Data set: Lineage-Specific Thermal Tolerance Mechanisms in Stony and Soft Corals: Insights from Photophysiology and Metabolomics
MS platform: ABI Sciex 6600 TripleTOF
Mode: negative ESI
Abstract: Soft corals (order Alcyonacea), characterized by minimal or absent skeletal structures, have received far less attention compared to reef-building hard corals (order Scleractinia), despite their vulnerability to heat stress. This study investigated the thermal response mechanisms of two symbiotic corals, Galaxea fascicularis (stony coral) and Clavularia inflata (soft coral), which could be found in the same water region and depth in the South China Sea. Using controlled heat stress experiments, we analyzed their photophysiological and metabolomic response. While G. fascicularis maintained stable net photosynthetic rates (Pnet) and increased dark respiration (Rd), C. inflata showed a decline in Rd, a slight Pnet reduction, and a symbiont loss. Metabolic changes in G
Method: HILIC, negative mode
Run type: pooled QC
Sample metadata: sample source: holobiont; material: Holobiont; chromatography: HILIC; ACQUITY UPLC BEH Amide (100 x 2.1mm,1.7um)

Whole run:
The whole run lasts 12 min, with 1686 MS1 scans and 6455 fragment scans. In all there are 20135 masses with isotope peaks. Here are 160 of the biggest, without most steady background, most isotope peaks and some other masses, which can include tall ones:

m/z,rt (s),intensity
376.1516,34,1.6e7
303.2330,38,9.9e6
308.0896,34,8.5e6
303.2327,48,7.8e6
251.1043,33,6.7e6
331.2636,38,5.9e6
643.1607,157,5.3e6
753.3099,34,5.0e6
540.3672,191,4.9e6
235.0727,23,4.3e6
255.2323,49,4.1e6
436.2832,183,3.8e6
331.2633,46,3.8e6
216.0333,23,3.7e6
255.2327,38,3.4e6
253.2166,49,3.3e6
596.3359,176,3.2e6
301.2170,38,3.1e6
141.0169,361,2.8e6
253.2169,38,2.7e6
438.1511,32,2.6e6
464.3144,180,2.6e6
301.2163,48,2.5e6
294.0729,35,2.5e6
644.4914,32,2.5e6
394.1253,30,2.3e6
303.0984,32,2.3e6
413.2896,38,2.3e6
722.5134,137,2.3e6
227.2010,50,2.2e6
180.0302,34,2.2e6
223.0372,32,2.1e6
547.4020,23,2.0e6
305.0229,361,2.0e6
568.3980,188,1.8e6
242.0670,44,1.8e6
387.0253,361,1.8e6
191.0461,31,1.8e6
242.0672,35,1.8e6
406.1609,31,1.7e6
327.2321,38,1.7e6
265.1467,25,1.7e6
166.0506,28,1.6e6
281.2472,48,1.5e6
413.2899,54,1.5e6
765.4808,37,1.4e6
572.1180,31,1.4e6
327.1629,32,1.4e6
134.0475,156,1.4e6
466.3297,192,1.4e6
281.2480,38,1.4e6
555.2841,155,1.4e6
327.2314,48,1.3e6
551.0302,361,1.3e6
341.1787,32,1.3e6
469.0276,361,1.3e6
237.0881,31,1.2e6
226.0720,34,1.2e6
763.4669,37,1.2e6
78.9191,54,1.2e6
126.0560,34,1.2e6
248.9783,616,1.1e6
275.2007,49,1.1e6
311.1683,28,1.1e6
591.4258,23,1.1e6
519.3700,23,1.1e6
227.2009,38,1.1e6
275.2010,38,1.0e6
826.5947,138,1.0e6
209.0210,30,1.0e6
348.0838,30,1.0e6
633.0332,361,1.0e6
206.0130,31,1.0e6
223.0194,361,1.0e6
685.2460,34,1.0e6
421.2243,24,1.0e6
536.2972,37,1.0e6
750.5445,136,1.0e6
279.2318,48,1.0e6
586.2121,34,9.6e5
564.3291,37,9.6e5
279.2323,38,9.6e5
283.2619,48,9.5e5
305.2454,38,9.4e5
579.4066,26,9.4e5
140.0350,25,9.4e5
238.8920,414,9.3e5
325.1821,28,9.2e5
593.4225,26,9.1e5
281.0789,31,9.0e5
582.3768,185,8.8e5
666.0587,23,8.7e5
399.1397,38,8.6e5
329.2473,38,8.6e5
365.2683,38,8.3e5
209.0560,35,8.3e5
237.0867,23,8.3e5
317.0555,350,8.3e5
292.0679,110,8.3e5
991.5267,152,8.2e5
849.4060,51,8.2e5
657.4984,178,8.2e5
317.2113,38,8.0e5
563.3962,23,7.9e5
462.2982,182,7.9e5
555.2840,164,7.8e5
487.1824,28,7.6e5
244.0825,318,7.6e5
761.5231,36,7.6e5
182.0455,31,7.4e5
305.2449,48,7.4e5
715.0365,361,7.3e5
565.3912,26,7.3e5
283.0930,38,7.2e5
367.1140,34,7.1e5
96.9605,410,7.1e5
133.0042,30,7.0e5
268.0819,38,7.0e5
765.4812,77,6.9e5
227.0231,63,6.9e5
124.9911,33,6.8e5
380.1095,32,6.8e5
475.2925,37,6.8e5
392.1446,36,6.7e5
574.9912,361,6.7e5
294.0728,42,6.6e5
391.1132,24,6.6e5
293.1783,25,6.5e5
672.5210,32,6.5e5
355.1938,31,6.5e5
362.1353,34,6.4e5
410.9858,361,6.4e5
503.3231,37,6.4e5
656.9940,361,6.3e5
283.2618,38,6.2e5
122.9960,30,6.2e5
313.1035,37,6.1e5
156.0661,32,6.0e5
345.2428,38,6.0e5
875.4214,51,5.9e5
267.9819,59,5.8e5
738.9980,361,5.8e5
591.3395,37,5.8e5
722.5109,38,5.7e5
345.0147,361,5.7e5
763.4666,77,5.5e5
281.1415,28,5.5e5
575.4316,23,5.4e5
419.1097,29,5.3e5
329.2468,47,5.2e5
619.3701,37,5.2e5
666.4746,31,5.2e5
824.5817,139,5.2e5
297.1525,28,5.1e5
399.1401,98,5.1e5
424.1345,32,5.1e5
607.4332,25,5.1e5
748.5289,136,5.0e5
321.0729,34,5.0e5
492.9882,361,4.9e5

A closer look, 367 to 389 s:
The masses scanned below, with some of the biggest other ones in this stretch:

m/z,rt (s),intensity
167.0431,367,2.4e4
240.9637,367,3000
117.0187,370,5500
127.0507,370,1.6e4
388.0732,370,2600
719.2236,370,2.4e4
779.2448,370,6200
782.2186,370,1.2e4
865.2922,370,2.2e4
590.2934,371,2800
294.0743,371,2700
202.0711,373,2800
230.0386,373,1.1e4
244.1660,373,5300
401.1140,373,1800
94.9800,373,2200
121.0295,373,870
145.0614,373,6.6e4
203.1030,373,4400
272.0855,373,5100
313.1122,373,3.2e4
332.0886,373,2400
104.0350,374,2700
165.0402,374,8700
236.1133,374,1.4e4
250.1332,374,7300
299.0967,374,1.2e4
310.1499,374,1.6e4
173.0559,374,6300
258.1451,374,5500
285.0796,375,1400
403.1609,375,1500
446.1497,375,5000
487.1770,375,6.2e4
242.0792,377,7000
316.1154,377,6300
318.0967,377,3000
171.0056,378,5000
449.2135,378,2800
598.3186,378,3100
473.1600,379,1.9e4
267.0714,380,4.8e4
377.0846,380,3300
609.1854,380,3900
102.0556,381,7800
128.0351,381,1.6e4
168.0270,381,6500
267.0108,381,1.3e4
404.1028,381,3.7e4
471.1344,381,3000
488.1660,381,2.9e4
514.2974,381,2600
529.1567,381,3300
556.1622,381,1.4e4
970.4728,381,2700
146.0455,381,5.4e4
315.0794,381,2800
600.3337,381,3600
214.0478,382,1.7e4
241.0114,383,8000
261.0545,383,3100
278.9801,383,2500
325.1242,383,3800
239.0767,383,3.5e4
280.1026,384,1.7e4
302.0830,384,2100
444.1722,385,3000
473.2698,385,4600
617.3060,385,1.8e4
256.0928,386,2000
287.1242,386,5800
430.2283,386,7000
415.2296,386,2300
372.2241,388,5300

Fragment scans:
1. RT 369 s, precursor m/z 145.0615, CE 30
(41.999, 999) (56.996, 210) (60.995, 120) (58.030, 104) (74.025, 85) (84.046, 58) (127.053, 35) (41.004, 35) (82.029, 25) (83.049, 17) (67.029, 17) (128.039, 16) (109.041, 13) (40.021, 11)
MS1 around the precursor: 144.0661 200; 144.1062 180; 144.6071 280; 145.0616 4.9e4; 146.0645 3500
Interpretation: Glutamine, C5H10N2O3, [M-H]-, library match (level 2). SMILES NC(=O)CCC(N)C(=O)O. Class: Carboxylic acids and derivatives.
Annotated peaks: 41.004 C2HO- | 41.999 CNO- cyanate | 58.030 C2H4NO- | 67.029 C3H3N2- | 74.025 C2H4NO2- glycinate | 84.046 C4H6NO-

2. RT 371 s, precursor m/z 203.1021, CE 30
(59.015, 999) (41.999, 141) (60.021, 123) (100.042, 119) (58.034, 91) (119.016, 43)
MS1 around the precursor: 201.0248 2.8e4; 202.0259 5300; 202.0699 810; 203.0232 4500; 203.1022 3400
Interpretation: Ion formula probably C8H15N2O4-. The spectrum may be mixed.
Annotated peaks: 41.999 CNO- | 59.015 C2H3O2- | 100.042 C4H6NO2-
Structure candidates for C8H16N2O4 [M-H]-, most likely first: N(6)-acetyl-N(6)-hydroxy-lysine, CC(=O)N(O)CCCCC(N)C(=O)O: 25% | something else: 75%

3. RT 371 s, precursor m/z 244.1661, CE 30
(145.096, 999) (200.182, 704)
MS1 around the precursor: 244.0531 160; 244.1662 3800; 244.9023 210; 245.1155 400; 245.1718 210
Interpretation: Ion formula C11H22N3O3-; adduct and structure open. This scan alone may not settle the call. Some main peaks are unassigned, so the spectrum may be mixed.

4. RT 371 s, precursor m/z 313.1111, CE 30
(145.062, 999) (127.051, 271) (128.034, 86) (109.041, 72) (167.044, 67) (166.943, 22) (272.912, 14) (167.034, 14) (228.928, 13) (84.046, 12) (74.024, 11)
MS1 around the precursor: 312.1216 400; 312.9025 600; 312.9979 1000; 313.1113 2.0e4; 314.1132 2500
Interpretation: Appears at about the same time as scan 1, and together they fit one molecule, C5H10N2O3, as [M-H]- there and [2M+Na-2H]- here. Without that clue: Ion formula probably C12H17N4O6-.
Annotated peaks: 109.041 C5H5N2O- | 127.051 C5H7N2O2- | 145.062 C5H9N2O3-

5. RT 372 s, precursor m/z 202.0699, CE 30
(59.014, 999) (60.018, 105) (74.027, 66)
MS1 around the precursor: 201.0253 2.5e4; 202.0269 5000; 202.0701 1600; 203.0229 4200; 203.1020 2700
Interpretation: C8H12NO5-; most likely C8H13NO5 as [M-H]-. No structure assigned. This scan alone may not settle the call. The spectrum may be mixed.
Annotated peaks: 59.014 C2H3O2-

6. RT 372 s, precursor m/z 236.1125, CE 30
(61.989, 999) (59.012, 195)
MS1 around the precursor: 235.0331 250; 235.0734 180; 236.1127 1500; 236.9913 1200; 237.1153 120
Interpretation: Ion formula probably C9H18NO6-. This scan alone may not settle the call.
Annotated peaks: 59.012 C2H3O2-

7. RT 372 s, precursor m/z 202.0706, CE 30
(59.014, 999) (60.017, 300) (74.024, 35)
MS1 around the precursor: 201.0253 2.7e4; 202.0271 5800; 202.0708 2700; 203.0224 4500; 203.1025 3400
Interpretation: C8H12NO5-; most likely C8H13NO5 as [M-H]-. No structure assigned. This scan alone may not settle the call. The spectrum may be mixed.
Annotated peaks: 59.014 C2H3O2-

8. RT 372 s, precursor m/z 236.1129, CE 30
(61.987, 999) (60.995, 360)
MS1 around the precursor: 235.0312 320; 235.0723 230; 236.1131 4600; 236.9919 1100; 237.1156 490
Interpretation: Ion formula probably C9H18NO6-. This scan alone may not settle the call.

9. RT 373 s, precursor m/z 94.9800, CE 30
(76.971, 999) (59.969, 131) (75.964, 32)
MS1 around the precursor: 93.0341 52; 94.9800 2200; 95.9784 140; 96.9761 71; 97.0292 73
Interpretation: Ion formula CH3O3S-; adduct and structure open. This scan alone may not settle the call.
Annotated peaks: 76.971 CHO2S-
Structure candidates for CH4O3S [M-H]-, most likely first: Methanesulfonic acid, CS(=O)(=O)O: 11% | hydroxymethanesulfinic acid, O=S(O)CO: 3% | sulfanylmethanetriol, OC(O)(O)S: 3% | something else: 83%

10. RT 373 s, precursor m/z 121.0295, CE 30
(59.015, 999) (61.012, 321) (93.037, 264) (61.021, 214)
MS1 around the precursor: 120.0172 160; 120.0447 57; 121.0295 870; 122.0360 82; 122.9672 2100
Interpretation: Ion formula C7H5O2-; adduct and structure open.

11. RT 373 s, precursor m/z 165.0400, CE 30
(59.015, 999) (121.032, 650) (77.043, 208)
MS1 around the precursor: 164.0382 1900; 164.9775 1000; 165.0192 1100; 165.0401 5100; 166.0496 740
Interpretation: Ion formula C5H9O6-; adduct and structure open.
Annotated peaks: 59.015 C2H3O2-
Structure candidates, most likely first: Xylonic acid, O=C(O)C(O)C(O)C(O)CO as [M-H]-: 8% | Xylan,Birch, OC1OC(O)C(O)C(O)C1O as [M-H]-: 5% | Glycolaldehyde dimer, OC1COC(O)CO1 as [M+HCOO]-: 3% | something else: 84%

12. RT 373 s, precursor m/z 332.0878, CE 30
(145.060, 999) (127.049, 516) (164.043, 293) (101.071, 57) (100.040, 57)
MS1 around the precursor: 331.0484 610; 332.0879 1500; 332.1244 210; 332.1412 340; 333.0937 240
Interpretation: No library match. No formula scored well. Fragments with one fitting formula: 145.060 C5H9N2O3-, 101.071 C4H9N2O-.

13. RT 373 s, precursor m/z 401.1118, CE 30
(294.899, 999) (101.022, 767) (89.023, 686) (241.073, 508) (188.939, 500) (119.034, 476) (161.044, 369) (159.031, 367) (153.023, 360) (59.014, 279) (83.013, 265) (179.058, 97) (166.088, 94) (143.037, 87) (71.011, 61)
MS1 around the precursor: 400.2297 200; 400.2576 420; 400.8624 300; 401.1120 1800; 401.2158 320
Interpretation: Ion formula probably C14H25O11S-.
Annotated peaks: 59.014 C2H3O2- | 83.013 C4H3O2- | 89.023 C3H5O3- | 119.034 C4H7O4- | 153.023 C4H9O4S- | 159.031 C6H7O5-
Structure candidates for C14H26O11S [M-H]-, most likely first: OCC1OC(OC2C(CO)OC(OCCS)C(O)C2O)C(O)C(O)C1O: 35% | something else: 65%

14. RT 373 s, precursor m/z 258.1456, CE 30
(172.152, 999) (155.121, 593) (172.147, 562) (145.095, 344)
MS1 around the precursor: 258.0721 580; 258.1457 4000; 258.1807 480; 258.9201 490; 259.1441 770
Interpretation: Ion formula probably C11H20N3O4-. This scan alone may not settle the call. Some main peaks are unassigned, so the spectrum may be mixed.

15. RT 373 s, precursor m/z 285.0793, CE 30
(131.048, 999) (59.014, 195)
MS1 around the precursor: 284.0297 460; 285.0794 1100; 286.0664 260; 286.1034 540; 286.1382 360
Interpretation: Ion formula probably C9H17O10-. This ion alone may not settle the call. Some main peaks are unassigned, so the spectrum may be mixed.

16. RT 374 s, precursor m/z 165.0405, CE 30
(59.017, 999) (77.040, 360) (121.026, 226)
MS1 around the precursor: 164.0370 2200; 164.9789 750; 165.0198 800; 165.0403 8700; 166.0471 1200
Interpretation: Ion formula C5H9O6-; adduct and structure open. This scan alone may not settle the call. Some main peaks are unassigned, so the spectrum may be mixed.

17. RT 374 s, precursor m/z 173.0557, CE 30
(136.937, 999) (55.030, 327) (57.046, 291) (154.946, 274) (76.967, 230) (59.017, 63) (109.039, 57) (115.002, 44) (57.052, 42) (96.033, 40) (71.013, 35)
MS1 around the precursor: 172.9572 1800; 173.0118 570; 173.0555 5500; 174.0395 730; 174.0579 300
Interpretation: Ion formula probably C6H9N2O4-. This ion alone may not settle the call. Some main peaks are unassigned, so the spectrum may be mixed.

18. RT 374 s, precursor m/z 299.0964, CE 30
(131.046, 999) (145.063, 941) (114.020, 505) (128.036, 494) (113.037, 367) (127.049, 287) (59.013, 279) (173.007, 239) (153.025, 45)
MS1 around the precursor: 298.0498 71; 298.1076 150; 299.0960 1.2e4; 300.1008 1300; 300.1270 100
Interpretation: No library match. No formula scored well. Fragments with one fitting formula: 114.020 C4H4NO3-, 59.013 C2H3O2-.

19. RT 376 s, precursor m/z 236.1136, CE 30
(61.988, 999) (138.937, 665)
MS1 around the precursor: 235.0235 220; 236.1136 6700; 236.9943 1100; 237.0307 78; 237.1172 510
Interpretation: Ion formula probably C9H18NO6-. This scan alone may not settle the call.

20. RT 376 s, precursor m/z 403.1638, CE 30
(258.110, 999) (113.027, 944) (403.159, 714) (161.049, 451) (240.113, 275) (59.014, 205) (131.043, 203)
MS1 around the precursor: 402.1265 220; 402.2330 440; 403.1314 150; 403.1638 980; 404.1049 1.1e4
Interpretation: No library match. Candidate ion formulas, none certain: C22H22F3N2O2-, score 0.08. Fragments with one fitting formula: 59.014 C2H3O2-.

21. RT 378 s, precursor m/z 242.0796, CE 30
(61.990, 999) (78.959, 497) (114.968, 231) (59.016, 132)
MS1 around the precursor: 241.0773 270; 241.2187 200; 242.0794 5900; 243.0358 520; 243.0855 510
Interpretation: Ion formula C7H17NO6P-; adduct and structure open. This scan alone may not settle the call. Some main peaks are unassigned, so the spectrum may be mixed.

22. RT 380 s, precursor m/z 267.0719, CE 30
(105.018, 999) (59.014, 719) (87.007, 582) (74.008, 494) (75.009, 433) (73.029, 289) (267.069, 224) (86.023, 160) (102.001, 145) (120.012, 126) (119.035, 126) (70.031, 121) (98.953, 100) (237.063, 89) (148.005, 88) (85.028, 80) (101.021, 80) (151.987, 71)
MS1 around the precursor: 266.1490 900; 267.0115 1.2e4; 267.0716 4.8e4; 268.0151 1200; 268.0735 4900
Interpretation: Ion formula probably C9H15O9-. This ion alone may not settle the call. Some main peaks are unassigned, so the spectrum may be mixed.

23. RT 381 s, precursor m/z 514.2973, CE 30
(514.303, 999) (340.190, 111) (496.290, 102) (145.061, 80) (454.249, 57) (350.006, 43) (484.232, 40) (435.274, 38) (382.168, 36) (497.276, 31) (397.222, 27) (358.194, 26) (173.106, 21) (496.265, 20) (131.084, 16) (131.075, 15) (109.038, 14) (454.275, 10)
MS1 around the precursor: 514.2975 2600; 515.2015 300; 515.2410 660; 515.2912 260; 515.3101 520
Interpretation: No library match. No formula scored well. Mass differences fit H2O to 496.290. Fragments with one fitting formula: 145.061 C5H9N2O3-.

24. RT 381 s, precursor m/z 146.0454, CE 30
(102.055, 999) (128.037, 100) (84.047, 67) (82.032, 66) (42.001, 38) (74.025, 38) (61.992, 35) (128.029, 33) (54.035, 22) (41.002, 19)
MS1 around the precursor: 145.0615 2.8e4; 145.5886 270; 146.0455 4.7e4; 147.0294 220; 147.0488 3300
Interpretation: Ion formula C5H8NO4-; adduct and structure open. This scan alone may not settle the call.

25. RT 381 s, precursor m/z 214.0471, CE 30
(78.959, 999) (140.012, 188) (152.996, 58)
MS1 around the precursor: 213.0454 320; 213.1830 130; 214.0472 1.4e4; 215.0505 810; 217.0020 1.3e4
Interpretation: Ion formula C5H13NO6P-; adduct and structure open. Class: Glycerophospholipids.
Annotated peaks: 78.959 O3P- | 140.012 C2H7NO4P- | 152.996 C3H6O5P-

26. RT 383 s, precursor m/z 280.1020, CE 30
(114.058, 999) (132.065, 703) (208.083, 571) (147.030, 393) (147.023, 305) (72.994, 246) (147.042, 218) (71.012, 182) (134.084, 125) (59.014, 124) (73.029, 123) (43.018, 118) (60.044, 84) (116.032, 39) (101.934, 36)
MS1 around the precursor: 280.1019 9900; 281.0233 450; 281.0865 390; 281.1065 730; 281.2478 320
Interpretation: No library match. No formula scored well. Fragments with one fitting formula: 73.029 C3H5O2-, 72.994 C2HO3-, 59.014 C2H3O2-, 43.018 C2H3O-.

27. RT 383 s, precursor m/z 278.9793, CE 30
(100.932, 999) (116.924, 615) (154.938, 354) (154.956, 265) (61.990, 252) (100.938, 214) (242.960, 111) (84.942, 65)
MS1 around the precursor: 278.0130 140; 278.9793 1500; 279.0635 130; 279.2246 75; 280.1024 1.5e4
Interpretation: Likely inorganic or metal-containing ion.

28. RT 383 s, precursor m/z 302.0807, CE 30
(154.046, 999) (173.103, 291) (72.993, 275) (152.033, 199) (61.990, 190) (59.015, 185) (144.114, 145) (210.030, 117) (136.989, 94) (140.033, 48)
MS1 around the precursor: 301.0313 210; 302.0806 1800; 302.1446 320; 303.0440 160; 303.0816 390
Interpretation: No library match. No formula scored well. Fragments with one fitting formula: 72.993 C2HO3-.

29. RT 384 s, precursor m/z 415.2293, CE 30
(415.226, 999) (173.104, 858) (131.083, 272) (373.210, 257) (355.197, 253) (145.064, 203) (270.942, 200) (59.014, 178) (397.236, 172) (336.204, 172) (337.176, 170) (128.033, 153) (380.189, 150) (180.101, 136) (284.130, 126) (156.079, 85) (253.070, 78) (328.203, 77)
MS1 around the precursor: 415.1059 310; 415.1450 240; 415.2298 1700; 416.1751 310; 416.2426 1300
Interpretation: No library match. No formula scored well. Fragments with one fitting formula: 59.014 C2H3O2-.

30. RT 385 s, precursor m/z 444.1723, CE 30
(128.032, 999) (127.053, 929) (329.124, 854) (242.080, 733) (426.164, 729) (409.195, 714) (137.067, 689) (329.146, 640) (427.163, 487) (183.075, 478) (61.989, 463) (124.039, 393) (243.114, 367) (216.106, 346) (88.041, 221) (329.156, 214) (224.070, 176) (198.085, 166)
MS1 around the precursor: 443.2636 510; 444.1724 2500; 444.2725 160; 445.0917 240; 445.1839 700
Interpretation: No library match. No formula scored well. Mass differences fit H2O to 426.164. Fragments with one fitting formula: 88.041 C3H6NO2-.

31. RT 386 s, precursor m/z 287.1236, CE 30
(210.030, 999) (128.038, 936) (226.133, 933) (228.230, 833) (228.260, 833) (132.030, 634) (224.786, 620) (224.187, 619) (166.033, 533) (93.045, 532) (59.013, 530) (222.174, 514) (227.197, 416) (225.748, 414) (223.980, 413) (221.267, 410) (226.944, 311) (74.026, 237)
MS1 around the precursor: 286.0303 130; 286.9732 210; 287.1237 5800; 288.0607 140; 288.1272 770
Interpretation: Ion formula probably C12H19N2O6-. This ion alone may not settle the call. Some main peaks are unassigned, so the spectrum may be mixed.

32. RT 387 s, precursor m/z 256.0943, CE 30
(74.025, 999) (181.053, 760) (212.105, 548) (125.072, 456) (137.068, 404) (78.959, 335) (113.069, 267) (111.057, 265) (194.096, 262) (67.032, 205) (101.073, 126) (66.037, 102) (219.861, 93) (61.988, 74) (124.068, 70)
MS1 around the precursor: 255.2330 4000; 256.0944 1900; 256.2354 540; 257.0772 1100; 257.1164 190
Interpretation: [M-H]- of C8H20NO6P; a weak lead is Glycero-3-phosphocholine, C[N+](C)(C)CCOP(=O)([O-])OCC(O)CO or something close to it. Class: Glycerophospholipids. This scan alone may not settle the call.
Annotated peaks: 74.025 C2H4NO2- | 78.959 O3P- | 194.096 C7H17NO3P- | 212.105 C7H19NO4P-
Structure candidates for C8H20NO6P [M-H]-, most likely first: Glycero-3-phosphocholine, C[N+](C)(C)CCOP(=O)([O-])OCC(O)CO: 21% | something else: 79%

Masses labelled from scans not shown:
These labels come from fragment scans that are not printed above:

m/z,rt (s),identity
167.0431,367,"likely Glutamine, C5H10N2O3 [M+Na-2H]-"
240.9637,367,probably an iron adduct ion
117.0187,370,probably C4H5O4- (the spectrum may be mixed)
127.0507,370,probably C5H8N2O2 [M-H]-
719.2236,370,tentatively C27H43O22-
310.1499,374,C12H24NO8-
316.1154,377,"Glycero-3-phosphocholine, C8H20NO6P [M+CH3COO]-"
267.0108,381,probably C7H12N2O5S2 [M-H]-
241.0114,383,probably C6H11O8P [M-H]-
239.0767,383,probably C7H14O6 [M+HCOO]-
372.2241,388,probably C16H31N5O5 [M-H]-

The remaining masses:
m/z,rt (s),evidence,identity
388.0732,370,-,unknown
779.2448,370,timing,probably [M+CH3COO]- of the molecule that gives 719.2236 (tentatively C27H44O22)
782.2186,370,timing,probably [M+NO3]- of the molecule that gives 719.2236 (tentatively C27H44O22)
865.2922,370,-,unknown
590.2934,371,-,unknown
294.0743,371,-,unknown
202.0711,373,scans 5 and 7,probably C8H13NO5 [M-H]- (the spectrum may be mixed)
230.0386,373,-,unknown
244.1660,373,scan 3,probably C11H22N3O3- (the spectrum may be mixed)
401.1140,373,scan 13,tentatively C14H25O11S-
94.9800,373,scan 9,probably CH3O3S-
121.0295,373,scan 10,probably C7H5O2-
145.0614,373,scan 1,"putatively Glutamine, C5H10N2O3 [M-H]-"
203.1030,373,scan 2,tentatively C8H15N2O4- (the spectrum may be mixed)
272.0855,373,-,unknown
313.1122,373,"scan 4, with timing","tentatively C12H17N4O6-, though it may just be [2M+Na-2H]- of the molecule that gives 145.0614 (putatively Glutamine)"
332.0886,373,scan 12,unknown
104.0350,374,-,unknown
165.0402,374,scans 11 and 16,C5H9O6-
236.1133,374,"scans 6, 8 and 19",tentatively C9H18NO6-
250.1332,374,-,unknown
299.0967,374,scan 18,unknown
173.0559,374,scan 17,tentatively C6H9N2O4- (the spectrum may be mixed)
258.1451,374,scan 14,tentatively C11H20N3O4- (the spectrum may be mixed)
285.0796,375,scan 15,tentatively C9H17O10- (the spectrum may be mixed)
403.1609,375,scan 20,unknown
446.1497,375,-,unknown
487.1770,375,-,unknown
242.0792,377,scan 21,probably C7H17NO6P- (the spectrum may be mixed)
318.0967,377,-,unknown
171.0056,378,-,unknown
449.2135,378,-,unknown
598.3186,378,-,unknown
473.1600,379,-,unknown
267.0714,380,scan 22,tentatively C9H15O9- (the spectrum may be mixed)
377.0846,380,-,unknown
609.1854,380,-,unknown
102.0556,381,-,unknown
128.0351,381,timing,probably [M-H-H2O]- of the molecule that gives 146.0455 (C5H9NO4)
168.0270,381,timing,probably [M+Na-2H]- of the molecule that gives 146.0455 (C5H9NO4)
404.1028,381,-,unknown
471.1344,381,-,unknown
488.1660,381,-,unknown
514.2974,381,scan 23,unknown
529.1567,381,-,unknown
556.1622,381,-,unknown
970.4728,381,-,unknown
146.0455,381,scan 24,"probably C5H8NO4-, which with 168.0270, 128.0351 and 315.0794 fits [M-H]- of C5H9NO4"
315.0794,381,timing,probably [2M+Na-2H]- of the molecule that gives 146.0455 (C5H9NO4)
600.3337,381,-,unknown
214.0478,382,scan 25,C5H13NO6P-
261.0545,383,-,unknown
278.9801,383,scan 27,probably an inorganic or metal-containing ion
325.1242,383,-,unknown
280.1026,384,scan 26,unknown
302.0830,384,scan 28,unknown
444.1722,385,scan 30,unknown
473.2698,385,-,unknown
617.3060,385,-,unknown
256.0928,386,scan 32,"tentatively Glycero-3-phosphocholine or an isomer, C8H20NO6P [M-H]-"
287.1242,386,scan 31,tentatively C12H19N2O6- (the spectrum may be mixed)
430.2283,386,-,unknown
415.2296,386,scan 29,unknown

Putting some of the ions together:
- At 370 s, 3 masses probably come from one molecule, C27H44O22: 719.2236 [M-H]-, 779.2448 [M+CH3COO]- and 782.2186 [M+NO3]-.
- At 381 s, 4 masses probably come from one molecule, C5H9NO4: 146.0455 [M-H]-, 168.0270 [M+Na-2H]-, 128.0351 [M-H-H2O]- and 315.0794 [2M+Na-2H]-.